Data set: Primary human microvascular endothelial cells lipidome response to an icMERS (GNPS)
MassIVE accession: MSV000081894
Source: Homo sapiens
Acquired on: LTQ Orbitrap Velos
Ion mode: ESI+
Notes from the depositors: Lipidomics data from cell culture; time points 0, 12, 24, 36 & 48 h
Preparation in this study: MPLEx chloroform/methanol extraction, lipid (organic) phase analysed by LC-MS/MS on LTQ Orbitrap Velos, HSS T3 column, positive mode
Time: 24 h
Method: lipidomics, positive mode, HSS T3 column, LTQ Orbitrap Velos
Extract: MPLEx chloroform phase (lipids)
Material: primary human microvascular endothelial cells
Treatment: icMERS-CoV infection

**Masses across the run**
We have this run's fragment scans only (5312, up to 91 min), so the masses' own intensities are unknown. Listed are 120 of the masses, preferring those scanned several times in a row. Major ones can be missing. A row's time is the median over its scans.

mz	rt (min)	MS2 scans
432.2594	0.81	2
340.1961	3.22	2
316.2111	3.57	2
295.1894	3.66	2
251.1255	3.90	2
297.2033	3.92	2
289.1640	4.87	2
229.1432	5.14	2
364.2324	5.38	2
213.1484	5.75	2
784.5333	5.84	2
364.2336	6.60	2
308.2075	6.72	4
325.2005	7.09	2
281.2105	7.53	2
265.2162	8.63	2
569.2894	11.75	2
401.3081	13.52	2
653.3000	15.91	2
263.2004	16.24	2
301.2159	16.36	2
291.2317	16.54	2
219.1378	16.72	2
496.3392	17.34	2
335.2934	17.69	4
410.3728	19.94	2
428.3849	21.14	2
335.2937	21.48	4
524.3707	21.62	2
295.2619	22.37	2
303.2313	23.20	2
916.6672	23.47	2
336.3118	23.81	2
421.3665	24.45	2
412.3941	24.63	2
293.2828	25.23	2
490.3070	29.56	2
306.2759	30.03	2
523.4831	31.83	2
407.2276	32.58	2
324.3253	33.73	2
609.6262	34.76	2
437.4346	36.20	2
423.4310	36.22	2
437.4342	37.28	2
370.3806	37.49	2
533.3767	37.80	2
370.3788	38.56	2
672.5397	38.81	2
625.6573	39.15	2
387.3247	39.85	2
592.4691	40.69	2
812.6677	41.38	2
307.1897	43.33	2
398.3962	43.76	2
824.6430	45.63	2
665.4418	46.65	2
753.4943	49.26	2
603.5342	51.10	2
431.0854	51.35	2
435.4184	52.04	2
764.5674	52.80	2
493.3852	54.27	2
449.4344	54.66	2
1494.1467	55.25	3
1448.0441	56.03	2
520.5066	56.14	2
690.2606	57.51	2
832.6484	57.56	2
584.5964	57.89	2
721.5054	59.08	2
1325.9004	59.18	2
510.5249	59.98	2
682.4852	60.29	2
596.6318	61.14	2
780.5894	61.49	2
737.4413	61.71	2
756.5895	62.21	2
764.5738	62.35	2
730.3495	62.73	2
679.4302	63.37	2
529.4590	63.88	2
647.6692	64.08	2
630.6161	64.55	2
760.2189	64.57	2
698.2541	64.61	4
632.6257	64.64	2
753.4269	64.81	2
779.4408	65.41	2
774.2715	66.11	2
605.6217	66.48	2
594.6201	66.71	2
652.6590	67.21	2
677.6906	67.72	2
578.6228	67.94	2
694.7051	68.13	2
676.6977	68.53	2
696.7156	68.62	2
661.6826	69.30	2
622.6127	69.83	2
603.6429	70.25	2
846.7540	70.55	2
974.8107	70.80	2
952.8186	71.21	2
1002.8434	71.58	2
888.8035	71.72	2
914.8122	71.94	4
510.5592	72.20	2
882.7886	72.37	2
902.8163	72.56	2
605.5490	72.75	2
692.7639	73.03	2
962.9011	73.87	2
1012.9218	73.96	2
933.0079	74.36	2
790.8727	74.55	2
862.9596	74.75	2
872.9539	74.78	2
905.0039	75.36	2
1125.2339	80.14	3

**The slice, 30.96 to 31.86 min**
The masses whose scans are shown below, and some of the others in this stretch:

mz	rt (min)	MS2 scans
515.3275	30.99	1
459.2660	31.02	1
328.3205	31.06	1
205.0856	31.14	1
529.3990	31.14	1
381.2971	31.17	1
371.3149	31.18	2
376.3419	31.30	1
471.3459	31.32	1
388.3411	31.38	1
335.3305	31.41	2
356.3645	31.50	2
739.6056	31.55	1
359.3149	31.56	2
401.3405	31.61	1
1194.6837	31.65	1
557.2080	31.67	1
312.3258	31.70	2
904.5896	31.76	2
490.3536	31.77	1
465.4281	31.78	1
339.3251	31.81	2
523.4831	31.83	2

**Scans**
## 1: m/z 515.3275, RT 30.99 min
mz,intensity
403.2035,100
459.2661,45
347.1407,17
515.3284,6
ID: Likely formula C31H47O4P ([M+H]+, ion C31H48O4P+).
Peak assignments:
  347.1407: C19H24O4P+
  403.2035: C23H32O4P+
  459.2661: C27H40O4P+ (loss of C4H8)
  515.3284: C31H48O4P+ (precursor)

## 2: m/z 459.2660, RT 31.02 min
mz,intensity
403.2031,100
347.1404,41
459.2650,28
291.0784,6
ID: Ion formula probably C27H40O4P+.
Peak assignments:
  291.0784: C15H16O4P+
  347.1404: C19H24O4P+
  403.2031: C23H32O4P+ (loss of C4H8)
  459.2650: C27H40O4P+ (precursor)

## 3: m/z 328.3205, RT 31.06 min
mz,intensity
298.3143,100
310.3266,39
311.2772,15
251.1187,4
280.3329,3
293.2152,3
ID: Ion formula probably C20H42NO2+. A better scan would help confirm this.

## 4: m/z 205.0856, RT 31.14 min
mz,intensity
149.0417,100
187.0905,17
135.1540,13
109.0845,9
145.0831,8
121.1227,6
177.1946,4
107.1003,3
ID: Ion formula probably C12H13O3+. A better scan would help confirm this. Some main peaks are unassigned, so the spectrum may be mixed.

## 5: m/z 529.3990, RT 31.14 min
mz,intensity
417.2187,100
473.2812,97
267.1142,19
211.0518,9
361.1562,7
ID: Ion formula probably C32H53N2O4+. Another ion of the same compound would help confirm this. Some main peaks are unassigned, so the spectrum may be mixed.

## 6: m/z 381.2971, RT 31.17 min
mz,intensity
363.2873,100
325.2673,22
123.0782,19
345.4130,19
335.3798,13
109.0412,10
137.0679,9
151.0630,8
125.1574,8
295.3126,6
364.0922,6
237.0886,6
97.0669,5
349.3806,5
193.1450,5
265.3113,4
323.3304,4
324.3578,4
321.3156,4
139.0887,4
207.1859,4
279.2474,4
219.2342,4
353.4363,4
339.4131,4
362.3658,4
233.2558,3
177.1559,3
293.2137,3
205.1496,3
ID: Ion formula probably C21H42NaO4+. A better scan would help confirm this.
Peak assignments:
  123.0782: C6H12NaO+
  363.2873: C21H40NaO3+ (loss of H2O)

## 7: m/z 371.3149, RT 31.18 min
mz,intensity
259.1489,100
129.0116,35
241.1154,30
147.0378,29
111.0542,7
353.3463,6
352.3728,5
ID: The ion is C22H43O4+. A better scan would help confirm this. Some main peaks are unassigned, so the spectrum may be mixed.

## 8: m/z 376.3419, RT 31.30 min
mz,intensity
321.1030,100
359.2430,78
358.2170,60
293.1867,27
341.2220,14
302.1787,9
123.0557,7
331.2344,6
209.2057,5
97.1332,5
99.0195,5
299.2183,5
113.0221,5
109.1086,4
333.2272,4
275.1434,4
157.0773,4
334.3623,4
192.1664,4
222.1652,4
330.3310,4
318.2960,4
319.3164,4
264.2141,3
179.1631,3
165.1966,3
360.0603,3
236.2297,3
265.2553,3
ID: Ion formula probably C21H46NO4+. Another ion of the same compound would help confirm this.

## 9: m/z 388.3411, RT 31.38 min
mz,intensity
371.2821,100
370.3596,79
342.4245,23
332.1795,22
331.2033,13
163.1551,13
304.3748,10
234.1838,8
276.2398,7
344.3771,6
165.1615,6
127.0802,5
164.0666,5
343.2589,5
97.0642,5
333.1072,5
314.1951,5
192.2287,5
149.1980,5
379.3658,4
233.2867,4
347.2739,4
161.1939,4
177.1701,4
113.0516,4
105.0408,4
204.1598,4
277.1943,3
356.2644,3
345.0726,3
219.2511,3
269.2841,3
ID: Ion formula probably C22H46NO4+. A better scan would help confirm this. Some main peaks are unassigned, so the spectrum may be mixed.

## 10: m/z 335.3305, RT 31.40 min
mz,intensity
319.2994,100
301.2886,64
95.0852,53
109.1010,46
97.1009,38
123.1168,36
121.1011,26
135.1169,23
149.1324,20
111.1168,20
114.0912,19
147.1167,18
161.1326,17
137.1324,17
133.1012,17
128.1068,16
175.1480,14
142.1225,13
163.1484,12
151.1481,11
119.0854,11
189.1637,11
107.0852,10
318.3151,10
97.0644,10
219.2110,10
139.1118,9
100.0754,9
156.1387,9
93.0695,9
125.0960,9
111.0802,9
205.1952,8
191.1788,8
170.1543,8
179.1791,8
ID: By mass alone: 163.1484 C12H19+, 151.1481 C11H19+, 149.1324 C11H17+, 139.1118 C9H15O+, 137.1324 C10H17+, 135.1169 C10H15+, 133.1012 C10H13+, 125.0960 C8H13O+, 123.1168 C9H15+, 121.1011 C9H13+, 119.0854 C9H11+, 114.0912 C6H12NO+, 111.1168 C8H15+, 111.0802 C7H11O+, 109.1010 C8H13+, 107.0852 C8H11+, 97.1009 C7H13+, 95.0852 C7H11+, 93.0695 C7H9+. No formula scored well. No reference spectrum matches.

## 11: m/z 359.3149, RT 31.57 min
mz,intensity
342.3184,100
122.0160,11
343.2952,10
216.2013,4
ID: Ion formula probably C21H43O4+.

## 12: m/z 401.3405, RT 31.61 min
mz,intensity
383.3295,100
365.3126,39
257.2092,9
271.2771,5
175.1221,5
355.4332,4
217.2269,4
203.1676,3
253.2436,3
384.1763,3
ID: Likely formula C27H44O2 ([M+H]+, ion C27H45O2+). Likely class: Steroids and steroid derivatives.
Peak assignments:
  383.3295: C27H43O+ (loss of H2O)
Ranked candidates for C27H44O2 [M+H]+:
  Cholesta-5,7-diene-1,3-diol, CC(C)CCCC(C)C1CCC2C3=CC=C4CC(O)CC(O)C4(C)C3CCC21C 6%
  cholesta-5,7-dien-3beta,24S-diol, CC(C)C(O)CCC(C)C1CCC2C3=CC=C4CC(O)CCC4(C)C3CCC21C 6%
  cholesta-5,7-dien-3beta,25-diol, CC(CCCC(C)(C)O)C1CCC2C3=CC=C4CC(O)CCC4(C)C3CCC21C 5%
  cholesta-5,7-dien-3beta,4beta-diol, CC(C)CCCC(C)C1CCC2C3=CC=C4C(O)C(O)CCC4(C)C3CCC21C 5%
  Colestolone, CC(C)CCCC(C)C1CC(=O)C2=C3CCC4CC(O)CCC4(C)C3CCC21C 5%
  other 73%

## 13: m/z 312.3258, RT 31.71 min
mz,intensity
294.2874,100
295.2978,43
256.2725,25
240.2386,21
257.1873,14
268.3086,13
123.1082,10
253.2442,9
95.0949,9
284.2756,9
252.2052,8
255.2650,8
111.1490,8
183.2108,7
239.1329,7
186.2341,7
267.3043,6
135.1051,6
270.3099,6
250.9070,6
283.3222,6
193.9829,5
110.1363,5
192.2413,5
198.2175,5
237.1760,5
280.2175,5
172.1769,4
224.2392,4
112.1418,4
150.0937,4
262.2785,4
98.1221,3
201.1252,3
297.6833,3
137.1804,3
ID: Ion formula probably C20H42NO+.

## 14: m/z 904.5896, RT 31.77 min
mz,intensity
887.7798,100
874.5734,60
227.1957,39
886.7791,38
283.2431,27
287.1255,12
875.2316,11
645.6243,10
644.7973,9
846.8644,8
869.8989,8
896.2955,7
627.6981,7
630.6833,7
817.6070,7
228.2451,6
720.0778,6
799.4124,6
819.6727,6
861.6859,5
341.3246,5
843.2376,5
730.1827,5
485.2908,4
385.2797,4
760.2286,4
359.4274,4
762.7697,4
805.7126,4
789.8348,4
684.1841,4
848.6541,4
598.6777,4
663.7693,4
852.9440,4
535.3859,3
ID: Ion formula probably C47H87NO13P+. Some main peaks are unassigned, so the spectrum may be mixed.

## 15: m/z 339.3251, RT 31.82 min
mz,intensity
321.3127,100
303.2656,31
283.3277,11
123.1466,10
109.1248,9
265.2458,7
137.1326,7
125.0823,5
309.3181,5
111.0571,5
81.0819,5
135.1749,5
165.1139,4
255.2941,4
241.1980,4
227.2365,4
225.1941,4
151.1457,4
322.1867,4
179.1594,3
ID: Ion formula probably C22H43O2+.

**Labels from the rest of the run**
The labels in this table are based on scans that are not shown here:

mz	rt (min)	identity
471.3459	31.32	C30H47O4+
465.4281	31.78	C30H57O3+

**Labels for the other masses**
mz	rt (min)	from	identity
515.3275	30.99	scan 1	probably C31H47O4P [M+H]+
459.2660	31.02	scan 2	tentatively C27H40O4P+
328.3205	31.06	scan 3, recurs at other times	tentatively C20H42NO2+ (perhaps background, or a peak's tail)
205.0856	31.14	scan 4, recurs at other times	tentatively C12H13O3+ (the spectrum may be mixed) (perhaps background, or a peak's tail)
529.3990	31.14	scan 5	tentatively C32H53N2O4+ (the spectrum may be mixed)
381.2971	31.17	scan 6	tentatively C21H42NaO4+
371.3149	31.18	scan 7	probably C22H43O4+ (the spectrum may be mixed)
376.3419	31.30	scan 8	tentatively C21H46NO4+
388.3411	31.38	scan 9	tentatively C22H46NO4+ (the spectrum may be mixed)
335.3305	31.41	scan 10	unknown
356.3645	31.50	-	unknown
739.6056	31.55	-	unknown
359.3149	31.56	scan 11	tentatively C21H43O4+
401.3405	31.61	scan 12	probably C27H44O2 [M+H]+
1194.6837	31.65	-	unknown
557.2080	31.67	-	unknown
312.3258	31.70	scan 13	tentatively C20H42NO+
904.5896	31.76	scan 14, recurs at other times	tentatively C47H87NO13P+ (the spectrum may be mixed) (perhaps background, or a peak's tail)
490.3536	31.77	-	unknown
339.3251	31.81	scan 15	tentatively C22H43O2+
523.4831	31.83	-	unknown